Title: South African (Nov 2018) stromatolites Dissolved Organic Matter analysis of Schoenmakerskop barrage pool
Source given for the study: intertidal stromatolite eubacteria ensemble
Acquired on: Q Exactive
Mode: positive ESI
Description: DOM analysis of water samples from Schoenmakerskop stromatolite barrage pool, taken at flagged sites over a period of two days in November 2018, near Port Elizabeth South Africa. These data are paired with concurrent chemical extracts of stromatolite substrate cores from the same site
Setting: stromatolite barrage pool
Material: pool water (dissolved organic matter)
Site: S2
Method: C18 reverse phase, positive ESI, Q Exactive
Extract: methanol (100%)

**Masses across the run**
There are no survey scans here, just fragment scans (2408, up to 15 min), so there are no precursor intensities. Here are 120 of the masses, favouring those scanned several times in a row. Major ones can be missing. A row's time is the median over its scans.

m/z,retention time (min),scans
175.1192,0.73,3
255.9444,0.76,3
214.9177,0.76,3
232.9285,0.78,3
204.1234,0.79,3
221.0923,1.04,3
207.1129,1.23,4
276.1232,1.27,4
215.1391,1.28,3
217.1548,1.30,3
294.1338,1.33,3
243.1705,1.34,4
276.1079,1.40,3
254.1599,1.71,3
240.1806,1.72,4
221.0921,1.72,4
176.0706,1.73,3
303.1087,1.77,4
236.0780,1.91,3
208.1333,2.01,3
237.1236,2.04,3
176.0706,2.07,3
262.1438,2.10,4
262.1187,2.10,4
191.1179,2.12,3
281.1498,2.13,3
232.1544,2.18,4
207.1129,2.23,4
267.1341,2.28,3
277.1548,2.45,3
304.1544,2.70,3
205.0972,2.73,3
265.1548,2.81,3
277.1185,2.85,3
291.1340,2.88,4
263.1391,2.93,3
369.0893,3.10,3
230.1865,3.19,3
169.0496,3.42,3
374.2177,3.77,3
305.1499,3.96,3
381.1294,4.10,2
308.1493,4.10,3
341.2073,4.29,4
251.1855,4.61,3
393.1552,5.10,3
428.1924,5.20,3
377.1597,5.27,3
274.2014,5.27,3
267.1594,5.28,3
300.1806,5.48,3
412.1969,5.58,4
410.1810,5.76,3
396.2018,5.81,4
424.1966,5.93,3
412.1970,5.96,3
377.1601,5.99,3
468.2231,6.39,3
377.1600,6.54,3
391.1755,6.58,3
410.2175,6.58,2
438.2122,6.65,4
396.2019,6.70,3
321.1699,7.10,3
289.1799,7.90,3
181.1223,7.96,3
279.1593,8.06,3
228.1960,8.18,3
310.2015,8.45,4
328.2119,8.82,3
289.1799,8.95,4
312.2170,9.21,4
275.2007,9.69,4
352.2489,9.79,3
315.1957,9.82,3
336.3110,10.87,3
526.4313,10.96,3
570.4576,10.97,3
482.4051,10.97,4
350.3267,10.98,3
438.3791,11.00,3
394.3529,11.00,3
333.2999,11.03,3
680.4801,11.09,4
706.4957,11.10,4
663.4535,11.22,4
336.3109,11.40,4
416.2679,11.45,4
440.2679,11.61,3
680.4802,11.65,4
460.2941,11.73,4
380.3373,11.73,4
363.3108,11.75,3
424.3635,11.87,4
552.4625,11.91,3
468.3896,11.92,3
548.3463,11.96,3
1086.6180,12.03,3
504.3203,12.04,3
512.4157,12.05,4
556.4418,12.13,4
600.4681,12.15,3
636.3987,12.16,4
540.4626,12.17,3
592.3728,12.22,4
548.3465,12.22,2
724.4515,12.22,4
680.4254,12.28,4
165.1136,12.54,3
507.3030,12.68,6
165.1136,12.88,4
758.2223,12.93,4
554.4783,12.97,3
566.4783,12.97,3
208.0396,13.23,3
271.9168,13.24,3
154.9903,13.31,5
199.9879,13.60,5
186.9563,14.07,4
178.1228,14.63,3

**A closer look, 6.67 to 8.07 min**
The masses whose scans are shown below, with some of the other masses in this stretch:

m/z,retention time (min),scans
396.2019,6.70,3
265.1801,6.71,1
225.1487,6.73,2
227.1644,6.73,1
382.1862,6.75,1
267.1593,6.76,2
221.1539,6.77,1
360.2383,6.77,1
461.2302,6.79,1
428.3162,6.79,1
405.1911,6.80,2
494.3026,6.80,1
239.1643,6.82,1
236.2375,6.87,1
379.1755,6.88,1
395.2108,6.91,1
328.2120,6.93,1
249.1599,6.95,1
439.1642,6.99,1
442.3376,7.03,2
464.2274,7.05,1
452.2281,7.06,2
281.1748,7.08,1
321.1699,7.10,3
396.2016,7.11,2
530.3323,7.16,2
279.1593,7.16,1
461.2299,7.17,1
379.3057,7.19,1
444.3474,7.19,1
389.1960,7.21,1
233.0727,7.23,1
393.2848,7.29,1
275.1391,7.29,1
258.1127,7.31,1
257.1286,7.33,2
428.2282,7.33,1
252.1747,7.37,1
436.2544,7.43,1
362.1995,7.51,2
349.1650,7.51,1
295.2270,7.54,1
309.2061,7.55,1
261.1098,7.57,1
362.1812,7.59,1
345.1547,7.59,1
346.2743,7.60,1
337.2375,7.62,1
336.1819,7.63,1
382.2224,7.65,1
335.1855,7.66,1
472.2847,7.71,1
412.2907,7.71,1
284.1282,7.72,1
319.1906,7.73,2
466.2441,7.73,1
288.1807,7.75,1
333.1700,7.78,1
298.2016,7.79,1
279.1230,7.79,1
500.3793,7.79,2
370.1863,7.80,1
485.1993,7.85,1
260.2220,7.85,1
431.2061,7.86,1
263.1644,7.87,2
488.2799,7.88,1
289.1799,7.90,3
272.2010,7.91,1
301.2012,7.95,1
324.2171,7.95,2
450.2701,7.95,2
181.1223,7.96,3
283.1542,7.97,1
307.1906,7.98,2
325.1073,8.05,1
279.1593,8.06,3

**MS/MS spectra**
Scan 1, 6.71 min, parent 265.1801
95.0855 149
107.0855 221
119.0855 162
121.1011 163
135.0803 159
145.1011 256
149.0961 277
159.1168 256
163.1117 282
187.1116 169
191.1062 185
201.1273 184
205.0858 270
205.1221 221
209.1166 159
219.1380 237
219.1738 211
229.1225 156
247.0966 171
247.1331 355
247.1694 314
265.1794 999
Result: Composition C16H25O3+; not identified further.
Peak assignments:
265.1794 C16H25O3+ precursor
247.1694 C16H23O2+ (loss of H2O)
219.1738 C15H23O+ (loss of CH2O2)
219.1380 C14H19O2+ (loss of C2H6O)
209.1166 C12H17O3+ (loss of C4H8)
205.1221 C13H17O2+ (loss of C3H8O)
201.1273 C14H17O+
191.1062 C12H15O2+ (loss of C4H10O)
187.1116 C13H15O+
163.1117 C11H15O+ (loss of C5H10O2)
159.1168 C12H15+ (loss of C4H10O3)
149.0961 C10H13O+ (loss of C6H12O2)
145.1011 C11H13+ (loss of C5H12O3)
135.0803 C9H11O+ (loss of C7H14O2)
121.1011 C9H13+ (loss of C7H12O3)
119.0855 C9H11+ (loss of C7H14O3)
107.0855 C8H11+ (loss of C8H14O3)
95.0855 C7H11+ (loss of C9H14O3)

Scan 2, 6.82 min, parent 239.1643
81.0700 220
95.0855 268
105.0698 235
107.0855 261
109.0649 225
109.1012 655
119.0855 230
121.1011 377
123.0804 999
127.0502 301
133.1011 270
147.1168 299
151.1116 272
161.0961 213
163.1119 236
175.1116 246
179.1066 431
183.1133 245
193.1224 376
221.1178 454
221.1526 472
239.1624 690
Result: Losses from the precursor: H2O to 221.1526, C2H6O to 193.1224. By mass alone: 163.1119 C11H15O+, 151.1116 C10H15O+, 147.1168 C11H15+, 133.1011 C10H13+, 123.0804 C8H11O+, 121.1011 C9H13+, 119.0855 C9H11+, 109.1012 C8H13+, 109.0649 C7H9O+, 107.0855 C8H11+, 105.0698 C8H9+, 95.0855 C7H11+, 81.0700 C6H9+. Formula: undetermined. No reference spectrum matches.

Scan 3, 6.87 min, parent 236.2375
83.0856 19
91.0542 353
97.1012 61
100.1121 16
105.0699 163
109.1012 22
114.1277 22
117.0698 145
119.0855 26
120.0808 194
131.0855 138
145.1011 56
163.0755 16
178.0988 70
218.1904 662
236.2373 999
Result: Ion formula probably C16H30N+.

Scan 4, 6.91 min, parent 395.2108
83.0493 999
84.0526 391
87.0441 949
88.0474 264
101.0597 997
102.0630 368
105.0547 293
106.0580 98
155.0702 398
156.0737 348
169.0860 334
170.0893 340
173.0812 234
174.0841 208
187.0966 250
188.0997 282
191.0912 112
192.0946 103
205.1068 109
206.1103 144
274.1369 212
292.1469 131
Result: Likely formula C17H28O9 ([M+NH4]+, ion C17H32NO9+). The selected precursor is its M+1 isotope peak.

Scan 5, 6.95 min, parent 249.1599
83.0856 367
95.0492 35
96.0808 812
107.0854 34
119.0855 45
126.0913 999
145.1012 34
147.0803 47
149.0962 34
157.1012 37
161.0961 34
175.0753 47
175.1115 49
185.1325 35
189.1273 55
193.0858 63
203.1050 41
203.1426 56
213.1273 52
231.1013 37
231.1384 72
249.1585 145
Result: Ion formula probably C14H21N2O2+.
Peak assignments:
249.1585 C14H21N2O2+ precursor
189.1273 C13H17O+ (loss of CH4N2O)
175.1115 C12H15O+ (loss of C2H6N2O)
175.0753 C11H11O2+ (loss of C3H10N2)
147.0803 C10H11O+ (loss of C4H10N2O)
126.0913 C7H12NO+ (loss of C7H9NO)
119.0855 C9H11+ (loss of C5H10N2O2)
96.0808 C6H10N+ (loss of C8H11NO2)
83.0856 C6H11+ (loss of C8H10N2O2)

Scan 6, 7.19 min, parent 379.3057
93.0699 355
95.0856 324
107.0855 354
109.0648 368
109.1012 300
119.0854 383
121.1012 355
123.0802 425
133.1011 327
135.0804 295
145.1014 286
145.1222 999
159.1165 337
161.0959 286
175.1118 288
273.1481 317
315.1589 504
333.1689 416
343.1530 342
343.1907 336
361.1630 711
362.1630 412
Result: Ion formula probably C20H43O6+. This spectrum alone may not be enough to confirm it.
Peak assignments:
175.1118 C12H15O+
161.0959 C11H13O+
159.1165 C12H15+
145.1222 C8H17O2+
145.1014 C11H13+
135.0804 C9H11O+
133.1011 C10H13+
123.0802 C8H11O+
121.1012 C9H13+
119.0854 C9H11+
109.1012 C8H13+
109.0648 C7H9O+
107.0855 C8H11+
95.0856 C7H11+
93.0699 C7H9+

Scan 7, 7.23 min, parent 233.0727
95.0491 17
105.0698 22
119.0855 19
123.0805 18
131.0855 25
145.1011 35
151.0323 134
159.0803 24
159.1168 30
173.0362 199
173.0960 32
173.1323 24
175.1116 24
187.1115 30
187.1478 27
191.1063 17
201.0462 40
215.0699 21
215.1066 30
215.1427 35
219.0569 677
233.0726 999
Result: Tentatively [methoxy(phenyl)phosphoryl]benzene, COP(=O)(c1ccccc1)c1ccccc1 (C13H13O2P, [M+H]+).
Chance of each structure for C13H13O2P [M+H]+:
[methoxy(phenyl)phosphoryl]benzene, COP(=O)(c1ccccc1)c1ccccc1, p=0.63
other, p=0.37
Peak assignments:
233.0726 C13H14O2P+ precursor
219.0569 C12H12O2P+ (loss of CH2)

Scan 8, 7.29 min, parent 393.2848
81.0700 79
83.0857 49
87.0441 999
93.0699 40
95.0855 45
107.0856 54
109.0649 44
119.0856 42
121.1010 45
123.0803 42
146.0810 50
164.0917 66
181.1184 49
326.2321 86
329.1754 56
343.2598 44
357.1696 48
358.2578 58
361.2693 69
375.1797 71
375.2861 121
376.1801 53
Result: By mass alone: 164.0917 C6H14NO4+, 146.0810 C6H12NO3+, 107.0856 C8H11+, 87.0441 C4H7O2+, 81.0700 C6H9+. Candidate ion formulas, none certain: C20H41O7+, score 0.24. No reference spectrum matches.

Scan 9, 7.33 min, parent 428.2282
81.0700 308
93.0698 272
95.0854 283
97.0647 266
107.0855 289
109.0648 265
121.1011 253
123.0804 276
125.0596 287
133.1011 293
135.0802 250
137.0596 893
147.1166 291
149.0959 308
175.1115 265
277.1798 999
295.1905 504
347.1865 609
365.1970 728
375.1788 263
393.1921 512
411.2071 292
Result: Ion formula probably C21H34NO8+.
Peak assignments:
295.1905 C17H27O4+ (loss of C4H7NO4)
277.1798 C17H25O3+ (loss of C4H9NO5)
175.1115 C12H15O+
149.0959 C10H13O+
147.1166 C11H15+
137.0596 C8H9O2+
135.0802 C9H11O+
133.1011 C10H13+
125.0596 C7H9O2+
123.0804 C8H11O+
121.1011 C9H13+
109.0648 C7H9O+
107.0855 C8H11+
97.0647 C6H9O+
95.0854 C7H11+
93.0698 C7H9+
81.0700 C6H9+

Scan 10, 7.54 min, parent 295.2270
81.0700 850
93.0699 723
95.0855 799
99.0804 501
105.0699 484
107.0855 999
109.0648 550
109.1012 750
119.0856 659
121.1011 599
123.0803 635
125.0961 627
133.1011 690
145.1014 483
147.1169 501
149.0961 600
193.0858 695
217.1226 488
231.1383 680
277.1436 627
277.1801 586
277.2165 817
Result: Likely formula C18H30O3 ([M+H]+, ion C18H31O3+).
Peak assignments:
277.2165 C18H29O2+ (loss of H2O)
149.0961 C10H13O+ (loss of C8H18O2)
147.1169 C11H15+ (loss of C7H16O3)
145.1014 C11H13+
133.1011 C10H13+ (loss of C8H18O3)
125.0961 C8H13O+ (loss of C10H18O2)
123.0803 C8H11O+ (loss of C10H20O2)
121.1011 C9H13+ (loss of C9H18O3)
119.0856 C9H11+ (loss of C9H20O3)
109.1012 C8H13+ (loss of C10H18O3)
109.0648 C7H9O+ (loss of C11H22O2)
107.0855 C8H11+ (loss of C10H20O3)
105.0699 C8H9+ (loss of C10H22O3)
99.0804 C6H11O+ (loss of C12H20O2)
95.0855 C7H11+
93.0699 C7H9+
81.0700 C6H9+

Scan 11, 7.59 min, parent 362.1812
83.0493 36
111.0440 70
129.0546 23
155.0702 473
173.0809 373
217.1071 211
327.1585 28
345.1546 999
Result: Tentatively 1,4,11,14-tetraoxacycloicosane-5,10,15,20-tetrone, O=C1CCCCC(=O)OCCOC(=O)CCCCC(=O)OCCO1 (C16H24O8, [M+NH4]+). Class: Carboxylic acids and derivatives.
Chance of each structure for C16H24O8 [M+NH4]+:
1,4,11,14-tetraoxacycloicosane-5,10,15,20-tetrone, O=C1CCCCC(=O)OCCOC(=O)CCCCC(=O)OCCO1, p=0.54
1,6,11,16-tetraoxacycloicosane-2,5,12,15-tetrone, O=C1CCC(=O)OCCCCOC(=O)CCC(=O)OCCCCO1, p=0.03
other, p=0.43
Peak assignments:
345.1546 C16H25O8+ (loss of NH3)
217.1071 C10H17O5+ (loss of C6H11NO3)
173.0809 C8H13O4+ (loss of C8H15NO4)
155.0702 C8H11O3+
111.0440 C6H7O2+

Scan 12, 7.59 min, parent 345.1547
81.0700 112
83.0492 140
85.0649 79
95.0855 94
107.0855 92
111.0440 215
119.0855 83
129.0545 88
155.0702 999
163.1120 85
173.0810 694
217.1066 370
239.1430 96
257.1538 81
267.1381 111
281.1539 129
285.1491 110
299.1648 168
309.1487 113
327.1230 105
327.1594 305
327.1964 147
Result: Elutes with scan 11, and the two masses fit one molecule, C16H24O8, as [M+NH4]+ there and [M+H]+ here. From this scan alone: The ion at 173.0810 would be the monomer if this is a proton-bound dimer. By mass alone: 173.0810 C8H13O4+, 163.1120 C11H15O+, 155.0702 C8H11O3+, 129.0545 C6H9O3+, 119.0855 C9H11+, 111.0440 C6H7O2+, 107.0855 C8H11+, 95.0855 C7H11+, 85.0649 C5H9O+, 83.0492 C5H7O+, 81.0700 C6H9+. Candidate ion formulas, none certain: C16H25O8+, score 0.24. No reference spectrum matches.

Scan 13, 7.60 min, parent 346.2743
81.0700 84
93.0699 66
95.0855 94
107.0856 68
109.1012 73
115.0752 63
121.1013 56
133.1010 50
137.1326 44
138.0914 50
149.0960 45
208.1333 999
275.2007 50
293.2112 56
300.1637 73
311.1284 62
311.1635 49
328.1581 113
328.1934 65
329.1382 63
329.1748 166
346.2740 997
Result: Ion formula probably C22H36NO2+. This spectrum alone may not be enough to confirm it.
Peak assignments:
346.2740 C22H36NO2+ precursor
275.2007 C18H27O2+ (loss of C4H9N)
208.1333 C12H18NO2+ (loss of C10H18)
149.0960 C10H13O+ (loss of C12H23NO)
138.0914 C8H12NO+
137.1326 C10H17+
133.1010 C10H13+
121.1013 C9H13+
115.0752 C6H11O2+
109.1012 C8H13+
107.0856 C8H11+
95.0855 C7H11+
93.0699 C7H9+
81.0700 C6H9+

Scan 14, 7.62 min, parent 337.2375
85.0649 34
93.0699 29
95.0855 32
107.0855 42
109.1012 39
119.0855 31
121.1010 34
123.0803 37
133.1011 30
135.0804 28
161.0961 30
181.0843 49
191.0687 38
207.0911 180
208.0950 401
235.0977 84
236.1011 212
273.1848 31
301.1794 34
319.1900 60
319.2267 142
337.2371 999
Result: Composition C20H33O4+; not identified further.

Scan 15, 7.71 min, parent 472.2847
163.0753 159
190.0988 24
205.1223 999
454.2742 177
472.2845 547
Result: Likely formula C31H37NO3 ([M+H]+, ion C31H38NO3+). Class: Benzene and substituted derivatives.
Peak assignments:
472.2845 C31H38NO3+ precursor
454.2742 C31H36NO2+ (loss of H2O)
205.1223 C13H17O2+
163.0753 C10H11O2+

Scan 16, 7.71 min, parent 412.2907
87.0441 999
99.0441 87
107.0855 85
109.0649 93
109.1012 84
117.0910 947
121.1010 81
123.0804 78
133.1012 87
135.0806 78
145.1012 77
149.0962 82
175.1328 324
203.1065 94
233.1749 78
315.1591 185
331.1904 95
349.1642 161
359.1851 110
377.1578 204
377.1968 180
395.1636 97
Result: Likely formula C19H38O8 ([M+NH4]+, ion C19H42NO8+). This scan alone may not settle the call.
Chance of each structure for C19H38O8 [M+NH4]+:
CC(O)COC(C)COC(C)COC(C)COC(C)COC(C)COC=O (in silico), p=0.13
CC(COC(C)COC(C)COC(C)COC(C)COC(C)CO)OC=O (in silico), p=0.05
other, p=0.82
Peak assignments:
233.1749 C12H25O4+ (loss of C7H17NO4)
203.1065 C13H15O2+
175.1328 C9H19O3+
149.0962 C10H13O+
145.1012 C11H13+
135.0806 C9H11O+
133.1012 C10H13+
123.0804 C8H11O+
121.1010 C9H13+
117.0910 C6H13O2+
109.1012 C8H13+
109.0649 C7H9O+
107.0855 C8H11+
99.0441 C5H7O2+
87.0441 C4H7O2+

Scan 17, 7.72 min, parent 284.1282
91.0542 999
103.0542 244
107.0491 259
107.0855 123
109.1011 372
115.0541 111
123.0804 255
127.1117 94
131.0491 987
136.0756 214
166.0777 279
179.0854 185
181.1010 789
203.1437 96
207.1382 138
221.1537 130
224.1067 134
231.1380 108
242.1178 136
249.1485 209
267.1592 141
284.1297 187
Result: Likely formula C17H17NO3 ([M+H]+, ion C17H18NO3+).
Peak assignments:
284.1297 C17H18NO3+ precursor
242.1178 C15H16NO2+ (loss of C2H2O)
224.1067 C15H14NO+ (loss of C2H4O2)
181.1010 C14H13+ (loss of C3H5NO3)
179.0854 C14H11+ (loss of C3H7NO3)
166.0777 C13H10+•
136.0756 C8H10NO+ (loss of C9H8O2)
131.0491 C9H7O+ (loss of C8H11NO2)
123.0804 C8H11O+ (loss of C9H7NO2)
115.0541 C9H7+ (loss of C8H11NO3)
109.1011 C8H13+ (loss of C9H5NO3)
107.0855 C8H11+ (loss of C9H7NO3)
107.0491 C7H7O+ (loss of C10H11NO2)
103.0542 C8H7+ (loss of C9H11NO3)
91.0542 C7H7+ (loss of C10H11NO3)

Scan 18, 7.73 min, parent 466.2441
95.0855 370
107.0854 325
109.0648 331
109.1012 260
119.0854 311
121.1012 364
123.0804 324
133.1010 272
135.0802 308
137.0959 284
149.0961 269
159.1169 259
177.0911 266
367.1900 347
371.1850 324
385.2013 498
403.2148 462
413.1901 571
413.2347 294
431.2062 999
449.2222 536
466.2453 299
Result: Likely formula C24H32O8 ([M+NH4]+, ion C24H36NO8+).
Peak assignments:
466.2453 C24H36NO8+ precursor
431.2062 C24H31O7+ (loss of H2O + NH3)
385.2013 C23H29O5+
371.1850 C22H27O5+
367.1900 C23H27O4+
177.0911 C11H13O2+
159.1169 C12H15+
149.0961 C10H13O+
137.0959 C9H13O+
135.0802 C9H11O+
133.1010 C10H13+
123.0804 C8H11O+
121.1012 C9H13+
119.0854 C9H11+
109.1012 C8H13+
109.0648 C7H9O+
107.0854 C8H11+
95.0855 C7H11+

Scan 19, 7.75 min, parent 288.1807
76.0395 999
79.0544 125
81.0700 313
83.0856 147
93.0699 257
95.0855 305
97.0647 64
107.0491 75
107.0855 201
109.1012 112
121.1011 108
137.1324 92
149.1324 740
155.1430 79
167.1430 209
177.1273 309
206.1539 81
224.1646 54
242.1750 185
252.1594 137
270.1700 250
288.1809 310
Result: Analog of 3-hydroxyundecanoyl glycine (CCCCCCCCC(O)CC(=O)NCC(=O)O); mass difference +27.9949, +CO. Formula C14H25NO5, [M+H]+. Treat the relationship as a lead only.
Peak assignments:
288.1809 C14H26NO5+ precursor
270.1700 C14H24NO4+ (loss of H2O)
242.1750 C13H24NO3+ (loss of CH2O2)
224.1646 C13H22NO2+ (loss of CH2O2 + H2O)
177.1273 C12H17O+
167.1430 C11H19O+ (loss of C3H7NO4)
149.1324 C11H17+ (loss of C3H9NO5)
121.1011 C9H13+ (loss of C5H13NO5)
109.1012 C8H13+ (loss of C6H13NO5)
107.0855 C8H11+ (loss of C6H15NO5)
107.0491 C7H7O+
97.0647 C6H9O+ (loss of C8H17NO4)
95.0855 C7H11+ (loss of C7H15NO5)
93.0699 C7H9+ (loss of C7H17NO5)
83.0856 C6H11+
81.0700 C6H9+
79.0544 C6H7+
76.0395 C2H6NO2+

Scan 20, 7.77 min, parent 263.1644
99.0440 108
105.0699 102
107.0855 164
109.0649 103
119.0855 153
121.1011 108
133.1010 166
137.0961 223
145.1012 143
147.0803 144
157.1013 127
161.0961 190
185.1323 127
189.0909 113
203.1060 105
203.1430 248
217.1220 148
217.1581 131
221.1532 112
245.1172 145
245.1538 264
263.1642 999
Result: Level 3: related to the [M+H-H2O]+ ion of artemisinin, CC1CCC2C(C)C(=O)OC3OC4(C)CCC1C32OO4, with +CH2 -O (-1.9793 Da). That gives C16H23O3+. Treat the relationship as a lead only.
Peak assignments:
263.1642 C16H23O3+ precursor
245.1538 C16H21O2+ (loss of H2O)
217.1581 C15H21O+ (loss of CH2O2)
203.1430 C14H19O+ (loss of C2H4O2)
189.0909 C12H13O2+ (loss of C4H10O)
185.1323 C14H17+ (loss of C2H6O3)
161.0961 C11H13O+ (loss of C5H10O2)
157.1013 C12H13+ (loss of C4H10O3)
147.0803 C10H11O+ (loss of C6H12O2)
145.1012 C11H13+ (loss of C5H10O3)
133.1010 C10H13+ (loss of C6H10O3)
121.1011 C9H13+ (loss of C7H10O3)
119.0855 C9H11+ (loss of C7H12O3)
109.0649 C7H9O+ (loss of C9H14O2)
107.0855 C8H11+ (loss of C8H12O3)
105.0699 C8H9+ (loss of C8H14O3)
99.0440 C5H7O2+ (loss of C11H16O)

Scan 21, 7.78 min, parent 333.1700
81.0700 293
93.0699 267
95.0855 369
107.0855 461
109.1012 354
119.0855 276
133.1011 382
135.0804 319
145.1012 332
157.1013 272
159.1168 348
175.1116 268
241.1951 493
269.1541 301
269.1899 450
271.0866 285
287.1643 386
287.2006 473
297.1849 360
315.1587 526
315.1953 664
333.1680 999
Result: Composition C19H25O5+; not identified further. This scan alone may not settle the call.
Peak assignments:
333.1680 C19H25O5+ precursor
315.1587 C19H23O4+ (loss of H2O)
287.1643 C18H23O3+ (loss of CH2O2)
269.1541 C18H21O2+ (loss of CH2O2 + H2O)
175.1116 C12H15O+ (loss of C7H10O4)
159.1168 C12H15+ (loss of C7H10O5)
157.1013 C12H13+ (loss of C7H12O5)
145.1012 C11H13+ (loss of C8H12O5)
135.0804 C9H11O+ (loss of C10H14O4)
133.1011 C10H13+
119.0855 C9H11+
109.1012 C8H13+
107.0855 C8H11+
95.0855 C7H11+
93.0699 C7H9+
81.0700 C6H9+

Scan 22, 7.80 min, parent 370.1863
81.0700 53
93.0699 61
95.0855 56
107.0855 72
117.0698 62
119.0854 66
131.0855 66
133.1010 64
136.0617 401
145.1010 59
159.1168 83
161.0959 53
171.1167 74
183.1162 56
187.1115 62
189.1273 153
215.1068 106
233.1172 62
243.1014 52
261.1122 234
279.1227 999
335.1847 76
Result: Likely formula C18H24O7 ([M+NH4]+, ion C18H28NO7+).
Peak assignments:
279.1227 C15H19O5+ (loss of C3H9NO2)
261.1122 C15H17O4+
243.1014 C15H15O3+
233.1172 C14H17O3+ (loss of C4H11NO4)
189.1273 C13H17O+ (loss of C5H11NO6)
187.1115 C13H15O+ (loss of C5H13NO6)
183.1162 C14H15+
171.1167 C13H15+ (loss of C5H13NO7)
161.0959 C11H13O+
159.1168 C12H15+
145.1010 C11H13+
133.1010 C10H13+
131.0855 C10H11+
119.0854 C9H11+
117.0698 C9H9+
107.0855 C8H11+
95.0855 C7H11+
93.0699 C7H9+
81.0700 C6H9+

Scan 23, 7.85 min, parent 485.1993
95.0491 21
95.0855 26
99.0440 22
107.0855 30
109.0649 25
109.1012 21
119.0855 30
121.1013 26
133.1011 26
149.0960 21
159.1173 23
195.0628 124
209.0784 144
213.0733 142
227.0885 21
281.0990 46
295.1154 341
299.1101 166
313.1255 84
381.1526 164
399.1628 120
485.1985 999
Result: Likely formula C21H34O11 ([M+Na]+, ion C21H34NaO11+). Class: Carboxylic acids and derivatives.
Chance of each structure for C21H34O11 [M+Na]+:
COC(=O)CC(C)OC(=O)CC(C)OC(=O)CC(C)OC(=O)CC(C)OC(=O)CC(C)O (in silico), p=0.23
other, p=0.77
Peak assignments:
485.1985 C21H34NaO11+ precursor
399.1628 C17H28NaO9+ (loss of C4H6O2)
381.1526 C17H26NaO8+ (loss of C4H8O3)
313.1255 C13H22NaO7+ (loss of C8H12O4)
299.1101 C12H20NaO7+ (loss of C9H14O4)
295.1154 C13H20NaO6+ (loss of C8H14O5)
281.0990 C12H18NaO6+
227.0885 C9H16NaO5+
213.0733 C8H14NaO5+
209.0784 C9H14NaO4+
195.0628 C8H12NaO4+
159.1173 C12H15+
149.0960 C10H13O+
133.1011 C10H13+
121.1013 C9H13+
119.0855 C9H11+
109.1012 C8H13+
109.0649 C7H9O+
107.0855 C8H11+
99.0440 C5H7O2+
95.0855 C7H11+
95.0491 C6H7O+

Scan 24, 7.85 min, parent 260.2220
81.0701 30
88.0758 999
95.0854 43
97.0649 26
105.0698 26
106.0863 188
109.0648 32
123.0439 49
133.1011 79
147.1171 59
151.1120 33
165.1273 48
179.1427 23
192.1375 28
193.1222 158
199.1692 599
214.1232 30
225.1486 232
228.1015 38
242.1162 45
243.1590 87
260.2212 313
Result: Likely formula C14H29NO3 ([M+H]+, ion C14H30NO3+).
Chance of each structure for C14H29NO3 [M+H]+:
N,N-bis(2-hydroxyethyl)decanamide, CCCCCCCCCC(=O)N(CCO)CCO, p=0.37
2-(2-hydroxyethylamino)ethyl decanoate, CCCCCCCCCC(=O)OCCNCCO, p=0.08
other, p=0.55
Peak assignments:
260.2212 C14H30NO3+ precursor
199.1692 C12H23O2+ (loss of C2H7NO)
165.1273 C11H17O+
147.1171 C11H15+
133.1011 C10H13+
106.0863 C4H12NO2+ (loss of C10H18O)
95.0854 C7H11+
88.0758 C4H10NO+ (loss of C10H20O2)

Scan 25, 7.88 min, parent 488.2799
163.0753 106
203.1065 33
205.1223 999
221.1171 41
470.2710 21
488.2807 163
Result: Ion formula probably C31H38NO4+.
Peak assignments:
488.2807 C31H38NO4+ precursor
221.1171 C13H17O3+
205.1223 C13H17O2+
163.0753 C10H11O2+

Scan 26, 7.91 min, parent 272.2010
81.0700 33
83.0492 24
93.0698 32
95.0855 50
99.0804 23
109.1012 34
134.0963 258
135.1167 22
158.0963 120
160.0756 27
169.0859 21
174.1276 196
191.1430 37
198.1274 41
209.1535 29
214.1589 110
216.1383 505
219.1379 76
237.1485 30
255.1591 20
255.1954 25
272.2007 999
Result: Likely formula C18H25NO ([M+H]+, ion C18H26NO+).
Peak assignments:
272.2007 C18H26NO+ precursor
216.1383 C14H18NO+ (loss of C4H8)
214.1589 C15H20N+ (loss of C3H6O)
198.1274 C14H16N+ (loss of C4H10O)
191.1430 C13H19O+ (loss of C5H7N)
174.1276 C12H16N+ (loss of C6H10O)
160.0756 C10H10NO+ (loss of C8H16)
158.0963 C11H12N+ (loss of C7H14O)
135.1167 C10H15+ (loss of C8H11NO)
134.0963 C9H12N+ (loss of C9H14O)
109.1012 C8H13+ (loss of C10H13NO)
99.0804 C6H11O+ (loss of C12H15N)
95.0855 C7H11+ (loss of C11H15NO)
93.0698 C7H9+ (loss of C11H17NO)
83.0492 C5H7O+ (loss of C13H19N)
81.0700 C6H9+ (loss of C12H17NO)

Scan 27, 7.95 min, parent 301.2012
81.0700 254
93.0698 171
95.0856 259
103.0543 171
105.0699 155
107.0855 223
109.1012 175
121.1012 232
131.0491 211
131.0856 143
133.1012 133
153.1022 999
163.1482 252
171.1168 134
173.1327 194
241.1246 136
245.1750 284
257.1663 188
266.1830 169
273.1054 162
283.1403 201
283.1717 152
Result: Ion formula probably C16H29O5+. Another ion of the same compound would help confirm this.
Peak assignments:
245.1750 C13H25O4+ (loss of C3H4O)
173.1327 C13H17+
171.1168 C13H15+
163.1482 C12H19+ (loss of C4H10O5)
133.1012 C10H13+
131.0856 C10H11+
131.0491 C9H7O+
121.1012 C9H13+ (loss of C7H16O5)
109.1012 C8H13+ (loss of C8H16O5)
107.0855 C8H11+ (loss of C8H18O5)
105.0699 C8H9+
103.0543 C8H7+
95.0856 C7H11+
93.0698 C7H9+
81.0700 C6H9+

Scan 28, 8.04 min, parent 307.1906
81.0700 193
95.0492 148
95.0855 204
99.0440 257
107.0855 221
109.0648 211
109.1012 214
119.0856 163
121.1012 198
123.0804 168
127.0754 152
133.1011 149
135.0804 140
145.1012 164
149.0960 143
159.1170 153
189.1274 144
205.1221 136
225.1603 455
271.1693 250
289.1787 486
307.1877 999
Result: Losses from the precursor: H2O to 289.1787, 2 H2O to 271.1693. By mass alone: 159.1170 C12H15+, 149.0960 C10H13O+, 145.1012 C11H13+, 135.0804 C9H11O+, 133.1011 C10H13+, 127.0754 C7H11O2+, 123.0804 C8H11O+, 121.1012 C9H13+, 119.0856 C9H11+, 109.1012 C8H13+, 109.0648 C7H9O+, 107.0855 C8H11+, 99.0440 C5H7O2+, 95.0855 C7H11+, 95.0492 C6H7O+, 81.0700 C6H9+. Formula: undetermined. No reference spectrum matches.

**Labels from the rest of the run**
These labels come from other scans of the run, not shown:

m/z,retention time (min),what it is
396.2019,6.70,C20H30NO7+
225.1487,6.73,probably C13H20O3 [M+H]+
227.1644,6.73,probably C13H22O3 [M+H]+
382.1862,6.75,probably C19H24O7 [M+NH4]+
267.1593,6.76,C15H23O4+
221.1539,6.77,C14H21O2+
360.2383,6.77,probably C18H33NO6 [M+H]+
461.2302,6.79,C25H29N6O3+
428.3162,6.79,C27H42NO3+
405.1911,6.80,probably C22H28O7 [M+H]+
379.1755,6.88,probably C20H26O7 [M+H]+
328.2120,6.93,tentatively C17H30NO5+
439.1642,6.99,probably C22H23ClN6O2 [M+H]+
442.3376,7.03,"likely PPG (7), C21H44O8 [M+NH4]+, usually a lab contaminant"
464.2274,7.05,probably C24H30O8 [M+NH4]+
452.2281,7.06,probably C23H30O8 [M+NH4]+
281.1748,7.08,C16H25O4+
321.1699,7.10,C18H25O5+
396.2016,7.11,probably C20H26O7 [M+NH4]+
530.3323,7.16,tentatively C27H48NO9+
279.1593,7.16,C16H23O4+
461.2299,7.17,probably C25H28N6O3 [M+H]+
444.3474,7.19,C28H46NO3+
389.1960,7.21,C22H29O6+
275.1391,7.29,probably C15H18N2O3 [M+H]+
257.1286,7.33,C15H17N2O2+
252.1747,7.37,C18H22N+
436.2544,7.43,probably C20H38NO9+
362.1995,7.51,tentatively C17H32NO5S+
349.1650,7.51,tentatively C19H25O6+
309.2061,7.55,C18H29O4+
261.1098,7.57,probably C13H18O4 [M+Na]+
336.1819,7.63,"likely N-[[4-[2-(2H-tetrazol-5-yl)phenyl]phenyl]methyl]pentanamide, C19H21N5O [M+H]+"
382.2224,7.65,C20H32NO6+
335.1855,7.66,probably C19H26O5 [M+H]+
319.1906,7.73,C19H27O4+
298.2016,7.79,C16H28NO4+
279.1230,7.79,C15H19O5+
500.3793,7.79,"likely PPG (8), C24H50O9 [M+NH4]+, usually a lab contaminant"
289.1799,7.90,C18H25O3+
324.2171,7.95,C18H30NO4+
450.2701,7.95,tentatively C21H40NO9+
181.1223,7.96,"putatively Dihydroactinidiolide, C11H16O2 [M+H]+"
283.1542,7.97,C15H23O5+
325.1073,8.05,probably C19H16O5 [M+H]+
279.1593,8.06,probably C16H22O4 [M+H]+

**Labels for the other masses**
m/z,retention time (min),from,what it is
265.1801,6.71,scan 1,C16H25O3+
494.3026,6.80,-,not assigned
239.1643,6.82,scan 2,not assigned
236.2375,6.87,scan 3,tentatively C16H30N+
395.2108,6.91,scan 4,perhaps an isotope peak of C17H32NO9+
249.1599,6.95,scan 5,tentatively C14H21N2O2+
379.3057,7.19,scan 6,tentatively C20H43O6+
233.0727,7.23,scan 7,"tentatively [methoxy(phenyl)phosphoryl]benzene, C13H13O2P [M+H]+, usually a lab contaminant"
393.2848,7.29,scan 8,not assigned
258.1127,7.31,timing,probably [M+H-NH3]+ of the molecule that gives 275.1391 (C15H18N2O3)
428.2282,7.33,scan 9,tentatively C21H34NO8+
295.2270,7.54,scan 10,probably C18H30O3 [M+H]+
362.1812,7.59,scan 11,"tentatively 1,4,11,14-tetraoxacycloicosane-5,10,15,20-tetrone, C16H24O8 [M+NH4]+, usually a lab contaminant"
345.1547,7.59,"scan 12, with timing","probably [M+H]+ of the molecule that gives 362.1812 (C16H24O8), usually a lab contaminant"
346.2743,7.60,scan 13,tentatively C22H36NO2+
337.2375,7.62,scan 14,probably C20H33O4+
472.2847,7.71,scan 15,probably C31H37NO3 [M+H]+
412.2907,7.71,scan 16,probably C19H38O8 [M+NH4]+
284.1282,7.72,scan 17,probably C17H17NO3 [M+H]+
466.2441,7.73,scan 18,probably C24H32O8 [M+NH4]+
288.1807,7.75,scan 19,probably C14H25NO5 [M+H]+
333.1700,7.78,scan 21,probably C19H25O5+
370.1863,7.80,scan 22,probably C18H24O7 [M+NH4]+
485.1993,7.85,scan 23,probably C21H34O11 [M+Na]+
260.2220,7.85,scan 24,probably C14H29NO3 [M+H]+
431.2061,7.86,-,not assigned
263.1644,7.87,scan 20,C16H23O3+
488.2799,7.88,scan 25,tentatively C31H38NO4+
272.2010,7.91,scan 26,probably C18H25NO [M+H]+
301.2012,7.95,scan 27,tentatively C16H29O5+
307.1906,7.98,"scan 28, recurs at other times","not assigned (perhaps background, or a peak's tail)"

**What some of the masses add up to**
- At 7.29 min, 2 masses probably come from one molecule, C15H18N2O3: 275.1391 [M+H]+ and 258.1127 [M+H-NH3]+.
- At 7.59 min, 2 masses probably come from one molecule, tentatively 1,4,11,14-tetraoxacycloicosane-5,10,15,20-tetrone (C16H24O8), usually a lab contaminant: 362.1812 [M+NH4]+ and 345.1547 [M+H]+.